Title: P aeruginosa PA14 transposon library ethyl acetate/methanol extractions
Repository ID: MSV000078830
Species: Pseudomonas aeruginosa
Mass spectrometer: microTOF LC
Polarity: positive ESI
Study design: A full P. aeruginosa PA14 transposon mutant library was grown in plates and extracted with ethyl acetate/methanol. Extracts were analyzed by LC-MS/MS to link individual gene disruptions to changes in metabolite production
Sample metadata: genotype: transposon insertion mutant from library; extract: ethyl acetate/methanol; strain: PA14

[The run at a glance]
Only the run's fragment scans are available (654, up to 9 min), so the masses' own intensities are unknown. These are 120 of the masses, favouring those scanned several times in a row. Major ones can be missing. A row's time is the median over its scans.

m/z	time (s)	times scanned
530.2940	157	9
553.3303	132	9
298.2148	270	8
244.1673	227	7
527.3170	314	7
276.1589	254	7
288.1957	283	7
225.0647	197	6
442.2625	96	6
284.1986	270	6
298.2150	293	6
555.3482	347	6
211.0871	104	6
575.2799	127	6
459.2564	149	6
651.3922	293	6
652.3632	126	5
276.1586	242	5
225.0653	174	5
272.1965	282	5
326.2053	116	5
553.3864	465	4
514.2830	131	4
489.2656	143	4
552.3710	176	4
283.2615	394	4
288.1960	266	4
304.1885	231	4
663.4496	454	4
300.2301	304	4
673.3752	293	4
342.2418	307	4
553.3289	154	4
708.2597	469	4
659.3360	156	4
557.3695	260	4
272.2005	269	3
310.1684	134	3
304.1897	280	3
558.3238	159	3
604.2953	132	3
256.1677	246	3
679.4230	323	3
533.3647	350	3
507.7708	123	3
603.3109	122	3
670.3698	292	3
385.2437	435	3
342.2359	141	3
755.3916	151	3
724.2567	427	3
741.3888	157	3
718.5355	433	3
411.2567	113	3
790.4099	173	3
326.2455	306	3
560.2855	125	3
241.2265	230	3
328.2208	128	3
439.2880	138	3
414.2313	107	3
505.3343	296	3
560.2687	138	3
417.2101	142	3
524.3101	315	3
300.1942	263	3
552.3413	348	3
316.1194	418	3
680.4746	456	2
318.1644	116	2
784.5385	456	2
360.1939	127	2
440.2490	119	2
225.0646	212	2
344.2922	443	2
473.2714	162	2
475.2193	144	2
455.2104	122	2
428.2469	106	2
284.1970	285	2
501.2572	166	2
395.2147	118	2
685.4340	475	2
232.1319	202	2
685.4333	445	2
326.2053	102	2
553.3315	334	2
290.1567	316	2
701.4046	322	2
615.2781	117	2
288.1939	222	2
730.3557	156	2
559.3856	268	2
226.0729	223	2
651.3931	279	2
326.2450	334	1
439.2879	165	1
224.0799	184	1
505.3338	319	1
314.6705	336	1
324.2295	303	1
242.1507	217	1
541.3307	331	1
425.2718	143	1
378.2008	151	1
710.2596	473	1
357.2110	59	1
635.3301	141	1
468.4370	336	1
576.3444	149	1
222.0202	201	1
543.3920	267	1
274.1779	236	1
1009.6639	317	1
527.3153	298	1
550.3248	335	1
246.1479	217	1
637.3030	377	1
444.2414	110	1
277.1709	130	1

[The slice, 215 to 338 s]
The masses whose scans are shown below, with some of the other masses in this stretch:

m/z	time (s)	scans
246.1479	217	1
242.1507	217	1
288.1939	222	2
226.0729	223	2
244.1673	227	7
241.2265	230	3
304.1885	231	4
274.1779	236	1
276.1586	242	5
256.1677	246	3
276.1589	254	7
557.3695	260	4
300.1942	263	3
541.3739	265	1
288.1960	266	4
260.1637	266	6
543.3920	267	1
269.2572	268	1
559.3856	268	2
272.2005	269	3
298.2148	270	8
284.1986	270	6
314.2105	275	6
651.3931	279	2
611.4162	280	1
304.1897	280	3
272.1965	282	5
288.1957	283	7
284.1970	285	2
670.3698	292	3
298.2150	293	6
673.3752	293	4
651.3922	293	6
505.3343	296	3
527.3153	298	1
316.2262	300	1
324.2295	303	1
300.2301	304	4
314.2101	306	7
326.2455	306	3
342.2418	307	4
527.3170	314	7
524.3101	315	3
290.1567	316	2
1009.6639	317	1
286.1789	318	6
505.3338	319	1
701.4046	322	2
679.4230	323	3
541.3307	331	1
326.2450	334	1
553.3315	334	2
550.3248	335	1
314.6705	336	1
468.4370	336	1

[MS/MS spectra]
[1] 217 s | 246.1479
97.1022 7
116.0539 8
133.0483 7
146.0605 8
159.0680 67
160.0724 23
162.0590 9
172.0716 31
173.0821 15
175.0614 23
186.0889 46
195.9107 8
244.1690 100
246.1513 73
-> Likely formula C15H19NO2 ([M+H]+, ion C15H20NO2+).

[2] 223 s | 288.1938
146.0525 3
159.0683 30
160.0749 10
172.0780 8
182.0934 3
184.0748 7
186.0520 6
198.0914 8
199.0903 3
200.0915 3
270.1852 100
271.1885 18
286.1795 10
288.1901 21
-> Ion formula probably C18H26NO2+. A better scan would help confirm this. (p = 0.86).
Annotated peaks: 160.0749 C10H10NO+ | 270.1852 C18H24NO+ loss of H2O

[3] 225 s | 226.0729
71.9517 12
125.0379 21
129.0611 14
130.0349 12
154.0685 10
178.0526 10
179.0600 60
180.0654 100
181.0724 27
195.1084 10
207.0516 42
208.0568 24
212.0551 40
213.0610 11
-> Reads as calcium adduct ion (CaC6H18O6+). A better scan would help confirm this. (p = 0.73)

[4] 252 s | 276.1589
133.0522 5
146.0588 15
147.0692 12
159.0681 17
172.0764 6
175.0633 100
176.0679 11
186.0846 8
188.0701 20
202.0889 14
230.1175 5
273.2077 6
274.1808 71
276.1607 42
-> Likely formula C16H21NO3 ([M+H]+, ion C16H22NO3+). (p = 0.87). Class: Quinolines and derivatives.
Annotated peaks: 146.0588 C9H8NO+ | 172.0764 C11H10NO+ | 188.0701 C11H10NO2+ loss of C5H12O | 230.1175 C14H16NO2+ loss of C2H6O | 276.1607 C16H22NO3+ (precursor)
Candidates, with the chance of each: 2-heptyl-1,3-dihydroxyquinolin-4-one, CCCCCCCc1c(O)c(=O)c2ccccc2n1O as [M+H]+, p=14% | 1-hydroxy-2-(7-hydroxyheptyl)quinolin-1-ium-4-ol, OCCCCCCCc1cc(O)c2ccccc2[n+]1O as [M+H]+, p=11% | 3-hydroxy-2-(7-hydroxyheptyl)-1H-quinolin-4-one, OCCCCCCCc1nc2ccccc2c(O)c1O as [M+H]+ (in silico), p=11% | something else, p=64%

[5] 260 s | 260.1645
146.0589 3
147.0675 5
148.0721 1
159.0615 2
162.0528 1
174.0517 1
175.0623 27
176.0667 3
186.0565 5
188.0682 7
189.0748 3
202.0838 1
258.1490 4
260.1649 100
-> Likely formula C16H21NO2 ([M+H]+, ion C16H22NO2+). (p = 0.77).
Annotated peaks: 146.0589 C9H8NO+ | 202.0838 C12H12NO2+ loss of C4H10 | 260.1649 C16H22NO2+ (precursor)
Candidates for C16H21NO2 [M+H]+, with the chance of each: 2-heptyl-3-hydroxy-4(1H)-Quinolone, CCCCCCCc1nc2ccccc2c(O)c1O, p=38% | something else, p=62%

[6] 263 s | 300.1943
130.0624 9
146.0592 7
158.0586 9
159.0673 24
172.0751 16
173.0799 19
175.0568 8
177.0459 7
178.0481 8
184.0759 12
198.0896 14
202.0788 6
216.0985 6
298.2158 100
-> Ion formula probably C19H26NO2+. A better scan would help confirm this. Some main peaks are unassigned, so the spectrum may be mixed.

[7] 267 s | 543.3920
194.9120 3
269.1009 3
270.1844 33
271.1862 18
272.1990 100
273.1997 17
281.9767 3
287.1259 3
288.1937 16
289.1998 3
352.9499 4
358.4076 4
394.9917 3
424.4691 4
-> Ion formula probably C36H51N2O2+. (p = 0.82).
Annotated peaks: 270.1844 C18H24NO+ | 272.1990 C18H26NO+ | 288.1937 C18H26NO2+

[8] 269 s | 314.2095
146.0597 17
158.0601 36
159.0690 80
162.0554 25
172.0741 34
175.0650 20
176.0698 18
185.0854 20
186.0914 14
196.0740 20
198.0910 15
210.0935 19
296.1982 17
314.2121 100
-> Likely formula C20H27NO2 ([M+H]+, ion C20H28NO2+). (p = 0.86). Class: Quinolines and derivatives.
Annotated peaks: 146.0597 C9H8NO+ | 158.0601 C10H8NO+ | 162.0554 C9H8NO2+ | 172.0741 C11H10NO+ | 176.0698 C10H10NO2+ | 186.0914 C12H12NO+ | 198.0910 C13H12NO+ | 296.1982 C20H26NO+ loss of H2O | 314.2121 C20H28NO2+ (precursor)

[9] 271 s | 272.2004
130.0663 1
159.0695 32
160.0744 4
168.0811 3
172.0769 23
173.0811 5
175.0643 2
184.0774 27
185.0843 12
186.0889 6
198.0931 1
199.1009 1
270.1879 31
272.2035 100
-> [M+H]+ of C18H25NO; probably 2-Nonylquinolin-4(1h)-One, CCCCCCCCCc1cc(=O)c2ccccc2[nH]1 or a near isomer.

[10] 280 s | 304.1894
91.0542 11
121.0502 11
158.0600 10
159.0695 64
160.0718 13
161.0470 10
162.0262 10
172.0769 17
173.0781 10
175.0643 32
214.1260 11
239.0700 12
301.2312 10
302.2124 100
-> Ion formula probably C18H26NO3+. A better scan would help confirm this.

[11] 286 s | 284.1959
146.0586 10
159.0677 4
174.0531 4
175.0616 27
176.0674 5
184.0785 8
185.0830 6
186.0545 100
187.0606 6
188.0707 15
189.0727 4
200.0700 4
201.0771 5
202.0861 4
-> Reads as calcium adduct ion (CaC13H30N3O+). (p = 0.91)

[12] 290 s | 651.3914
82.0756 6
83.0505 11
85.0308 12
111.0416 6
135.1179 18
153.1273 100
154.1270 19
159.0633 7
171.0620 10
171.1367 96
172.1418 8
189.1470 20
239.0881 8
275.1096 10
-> Tentatively Rha-Rha-C10-C10, CCCCCCCC(CC(=O)O)OC(=O)CC(CCCCCCC)OC1OC(C)C(O)C(O)C1OC1OC(C)C(O)C(O)C1O or a related isomer (C32H58O13, [M+H]+). (p = 0.59). Class: Fatty Acyls.
Annotated peaks: 83.0505 C5H7O+ | 135.1179 C10H15+ | 153.1273 C10H17O+ | 159.0633 C7H11O4+ | 171.1367 C10H19O2+ | 189.1470 C10H21O3+ | 239.0881 C19H11+

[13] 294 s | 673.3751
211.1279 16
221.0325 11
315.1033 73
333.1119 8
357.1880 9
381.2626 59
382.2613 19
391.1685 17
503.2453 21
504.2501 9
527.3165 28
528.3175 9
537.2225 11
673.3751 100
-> Elutes with scan 12, and together they fit one molecule, C32H58O13, as [M+H]+ there and [M+Na]+ here. Tentatively Rha-Rha-C10-C10, CCCCCCCC(CC(=O)O)OC(=O)CC(CCCCCCC)OC1OC(C)C(O)C(O)C1OC1OC(C)C(O)C(O)C1O or a related isomer (C32H58O13, [M+Na]+). (p = 0.61). Class: Fatty Acyls.
Annotated peaks: 211.1279 C10H20NaO3+ | 527.3165 C26H48NaO9+ | 673.3751 C32H58NaO13+ (precursor)

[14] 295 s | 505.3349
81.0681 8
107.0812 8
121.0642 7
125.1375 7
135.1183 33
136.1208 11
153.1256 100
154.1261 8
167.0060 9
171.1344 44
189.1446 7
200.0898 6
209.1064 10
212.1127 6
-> Tentatively Rha-C10-C10, CCCCCCCC(CC(=O)O)OC(=O)CC(CCCCCCC)OC1OC(C)C(O)C(O)C1O or a related isomer (C26H48O9, [M+H]+). A better scan would help confirm this. (p = 0.51).
Annotated peaks: 81.0681 C6H9+ | 121.0642 C8H9O+ | 135.1183 C10H15+ | 153.1256 C10H17O+

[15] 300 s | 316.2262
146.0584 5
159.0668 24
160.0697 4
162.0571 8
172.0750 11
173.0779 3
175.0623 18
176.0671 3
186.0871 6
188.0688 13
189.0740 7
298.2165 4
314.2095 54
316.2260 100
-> Likely formula C20H29NO2 ([M+H]+, ion C20H30NO2+).

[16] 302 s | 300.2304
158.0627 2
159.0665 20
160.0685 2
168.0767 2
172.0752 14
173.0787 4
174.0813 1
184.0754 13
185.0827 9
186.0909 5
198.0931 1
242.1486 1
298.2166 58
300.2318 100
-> The ion is C20H30NO+.

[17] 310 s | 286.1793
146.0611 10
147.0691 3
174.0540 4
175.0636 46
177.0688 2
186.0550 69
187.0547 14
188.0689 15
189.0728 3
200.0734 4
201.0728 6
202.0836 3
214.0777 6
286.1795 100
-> Reads as calcium adduct ion (CaC15H29NNa+). (p = 0.79)

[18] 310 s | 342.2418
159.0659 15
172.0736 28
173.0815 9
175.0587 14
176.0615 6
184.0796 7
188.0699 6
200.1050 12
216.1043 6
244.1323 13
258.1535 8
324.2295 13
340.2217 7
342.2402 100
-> Likely formula C22H31NO2 ([M+H]+, ion C22H32NO2+).

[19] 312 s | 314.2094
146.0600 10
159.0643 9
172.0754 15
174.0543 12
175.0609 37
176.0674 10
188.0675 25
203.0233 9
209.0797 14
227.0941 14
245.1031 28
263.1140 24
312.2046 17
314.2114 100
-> Ion formula probably C20H28NO2+.

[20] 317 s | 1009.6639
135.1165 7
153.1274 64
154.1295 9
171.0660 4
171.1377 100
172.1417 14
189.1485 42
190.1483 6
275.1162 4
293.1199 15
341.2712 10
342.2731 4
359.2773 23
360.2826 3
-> Ion formula probably C52H97O18+. (p = 0.71).
Annotated peaks: 135.1165 C10H15+ | 153.1274 C10H17O+ | 171.1377 C10H19O2+ | 189.1485 C10H21O3+ | 341.2712 C20H37O4+

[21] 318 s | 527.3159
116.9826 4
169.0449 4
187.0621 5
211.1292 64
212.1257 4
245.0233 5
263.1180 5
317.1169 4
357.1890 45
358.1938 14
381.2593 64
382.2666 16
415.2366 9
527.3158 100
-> [M+Na]+ of C26H48O9; probably Rha-C10-C10, CCCCCCCC(CC(=O)O)OC(=O)CC(CCCCCCC)OC1OC(C)C(O)C(O)C1O or a near isomer. (p = 0.70). Class: Fatty Acyls.
Annotated peaks: 116.9826 C3HO5+ | 187.0621 C8H11O5+ | 211.1292 C10H20NaO3+ | 317.1169 C12H22NaO8+ | 381.2593 C20H38NaO5+ | 415.2366 C21H35O8+ | 527.3158 C26H48NaO9+ (precursor)

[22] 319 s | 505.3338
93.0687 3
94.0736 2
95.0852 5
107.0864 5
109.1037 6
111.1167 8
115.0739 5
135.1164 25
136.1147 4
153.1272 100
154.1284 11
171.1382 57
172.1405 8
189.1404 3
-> Comes out with scan 21, and the two masses fit one molecule, C26H48O9, as [M+Na]+ there and [M+H]+ here. [M+H]+ of C26H48O9; probably Rha-C10-C10, CCCCCCCC(CC(=O)O)OC(=O)CC(CCCCCCC)OC1OC(C)C(O)C(O)C1O or a near isomer. (p = 0.77). Class: Fatty Acyls.
Annotated peaks: 95.0852 C7H11+ | 107.0864 C8H11+ | 111.1167 C8H15+ | 115.0739 C6H11O2+ | 135.1164 C10H15+ | 153.1272 C10H17O+ | 171.1382 C10H19O2+

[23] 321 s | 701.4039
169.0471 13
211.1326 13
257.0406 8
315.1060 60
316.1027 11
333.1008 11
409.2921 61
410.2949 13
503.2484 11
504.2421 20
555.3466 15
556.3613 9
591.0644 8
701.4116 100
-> Ion formula probably C34H62NaO13+. A better scan would help confirm this. (p = 0.68).
Annotated peaks: 169.0471 C6H10NaO4+ | 555.3466 C28H52NaO9+ | 701.4116 C34H62NaO13+ (precursor)

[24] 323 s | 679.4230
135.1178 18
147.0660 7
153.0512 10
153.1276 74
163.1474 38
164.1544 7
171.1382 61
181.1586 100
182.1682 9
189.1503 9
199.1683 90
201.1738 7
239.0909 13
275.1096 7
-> Tentatively CCCCCCCCCC(CC(=O)OC(CCCCCCC)CC(=O)O)OC1OC(C)C(O)C(O)C1OC1OC(C)C(O)C(O)C1O or a related isomer (C34H62O13, [M+H]+). (p = 0.51). Class: Fatty Acyls.
Annotated peaks: 135.1178 C10H15+ | 147.0660 C6H11O4+ | 153.1276 C10H17O+ | 163.1474 C12H19+ | 171.1382 C10H19O2+ | 181.1586 C12H21O+ | 189.1503 C10H21O3+ | 199.1683 C12H23O2+ | 239.0909 C12H15O5+
Candidates for C34H62O13 [M+H]+, with the chance of each: CCCCCCCCCC(CC(=O)OC(CCCCCCC)CC(=O)O)OC1OC(C)C(O)C(O)C1OC1OC(C)C(O)C(O)C1O, p=17% | CCCCCCCCCC(CC(=O)O)OC(=O)CC(CCCCCCC)OC1OC(C)C(O)C(O)C1OC1OC(C)C(O)C(O)C1O, p=14% | something else, p=69%

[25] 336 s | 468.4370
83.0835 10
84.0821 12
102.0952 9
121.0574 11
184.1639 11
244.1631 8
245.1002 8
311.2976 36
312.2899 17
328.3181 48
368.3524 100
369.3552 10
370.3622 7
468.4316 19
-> Tentatively CCCCCCCCCCCCCCCCCC(=O)OCCN1C(C)(C)CC(O)CC1(C)C or a related isomer (C29H57NO3, [M+H]+). (p = 0.59). Class: Fatty Acyls.
Annotated peaks: 84.0821 C5H10N+ | 311.2976 C20H39O2+ | 312.2899 C19H38NO2+ | 328.3181 C20H42NO2+ | 368.3524 C23H46NO2+

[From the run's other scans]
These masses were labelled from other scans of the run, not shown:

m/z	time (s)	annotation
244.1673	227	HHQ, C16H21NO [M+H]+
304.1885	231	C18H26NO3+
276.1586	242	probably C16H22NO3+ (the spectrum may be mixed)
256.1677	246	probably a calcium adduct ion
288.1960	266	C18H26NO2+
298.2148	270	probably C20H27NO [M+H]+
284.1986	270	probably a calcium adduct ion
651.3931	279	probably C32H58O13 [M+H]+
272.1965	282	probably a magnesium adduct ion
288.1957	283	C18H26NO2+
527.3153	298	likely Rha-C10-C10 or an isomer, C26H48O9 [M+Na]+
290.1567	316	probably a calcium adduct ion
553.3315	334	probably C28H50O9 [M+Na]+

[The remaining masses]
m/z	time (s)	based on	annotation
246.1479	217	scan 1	probably C15H19NO2 [M+H]+
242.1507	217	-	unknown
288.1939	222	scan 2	tentatively C18H26NO2+
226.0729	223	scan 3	probably a calcium adduct ion
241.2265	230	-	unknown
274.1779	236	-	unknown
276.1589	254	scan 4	probably C16H21NO3 [M+H]+
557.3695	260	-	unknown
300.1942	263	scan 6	tentatively C19H26NO2+ (the spectrum may be mixed)
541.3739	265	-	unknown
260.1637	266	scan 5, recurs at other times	probably C16H21NO2 [M+H]+ (perhaps background, or a peak's tail)
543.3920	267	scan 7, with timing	probably [2M+H]+ of the molecule that gives 272.2005 (likely 2-Nonylquinolin-4(1h)-One or an isomer)
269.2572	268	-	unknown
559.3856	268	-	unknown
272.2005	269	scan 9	likely 2-Nonylquinolin-4(1h)-One or an isomer, C18H25NO [M+H]+
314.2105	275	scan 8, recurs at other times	probably C20H27NO2 [M+H]+ (perhaps background, or a peak's tail)
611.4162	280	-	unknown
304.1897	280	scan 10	tentatively C18H26NO3+
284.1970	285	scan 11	probably a calcium adduct ion
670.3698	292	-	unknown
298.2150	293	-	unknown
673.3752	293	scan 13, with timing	probably [M+Na]+ of the molecule that gives 651.3922 (tentatively Rha-Rha-C10-C10 or an isomer)
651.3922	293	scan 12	tentatively Rha-Rha-C10-C10 or an isomer, C32H58O13 [M+H]+
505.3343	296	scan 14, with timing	probably [M+H]+ of the molecule that gives 527.3153 (likely Rha-C10-C10 or an isomer)
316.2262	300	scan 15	probably C20H29NO2 [M+H]+
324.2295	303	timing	probably [M+H-H2O]+ of the molecule that gives 342.2418 (C22H31NO2)
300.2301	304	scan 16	probably C20H30NO+
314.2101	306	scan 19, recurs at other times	tentatively C20H28NO2+ (perhaps background, or a peak's tail)
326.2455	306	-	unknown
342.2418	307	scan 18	probably C22H31NO2 [M+H]+
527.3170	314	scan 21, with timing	probably [M+Na]+ of the molecule that gives 505.3338 (likely Rha-C10-C10 or an isomer)
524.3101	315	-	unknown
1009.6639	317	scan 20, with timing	probably [2M+H]+ of the molecule that gives 505.3338 (likely Rha-C10-C10 or an isomer)
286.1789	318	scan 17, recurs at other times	probably a calcium adduct ion (perhaps background, or a peak's tail)
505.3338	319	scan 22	likely Rha-C10-C10 or an isomer, C26H48O9 [M+H]+
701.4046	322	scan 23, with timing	probably [M+Na]+ of the molecule that gives 679.4230 (C34H62O13)
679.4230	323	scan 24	tentatively CCCCCCCCCC(CC(=O)OC(CCCCCCC)CC(=O)O)OC1OC(C)C(O)C(O)C1OC1OC(C)C(O)C(O)C1O or an isomer, C34H62O13 [M+H]+
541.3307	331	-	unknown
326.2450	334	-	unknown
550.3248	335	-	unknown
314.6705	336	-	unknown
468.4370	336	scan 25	tentatively CCCCCCCCCCCCCCCCCC(=O)OCCN1C(C)(C)CC(O)CC1(C)C or an isomer, C29H57NO3 [M+H]+, usually a lab contaminant

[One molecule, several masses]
- At 269 s, 2 masses probably come from one molecule, likely 2-Nonylquinolin-4(1h)-One or an isomer (C18H25NO): 272.2005 [M+H]+ and 543.3920 [2M+H]+.
- At 293 s, 2 masses probably come from one molecule, tentatively Rha-Rha-C10-C10 or an isomer (C32H58O13): 651.3922 [M+H]+ and 673.3752 [M+Na]+.
- At 298 s, 2 masses probably come from one molecule, likely Rha-C10-C10 or an isomer (C26H48O9): 527.3153 [M+Na]+ and 505.3343 [M+H]+.
- At 307 s, 2 masses probably come from one molecule, C22H31NO2: 342.2418 [M+H]+ and 324.2295 [M+H-H2O]+.
- At 319 s, 3 masses probably come from one molecule, likely Rha-C10-C10 or an isomer (C26H48O9): 505.3338 [M+H]+, 527.3170 [M+Na]+ and 1009.6639 [2M+H]+.
- At 323 s, 2 masses probably come from one molecule, tentatively CCCCCCCCCC(CC(=O)OC(CCCCCCC)CC(=O)O)OC1OC(C)C(O)C(O)C1OC1OC(C)C(O)C(O)C1O or an isomer (C34H62O13): 679.4230 [M+H]+ and 701.4046 [M+Na]+.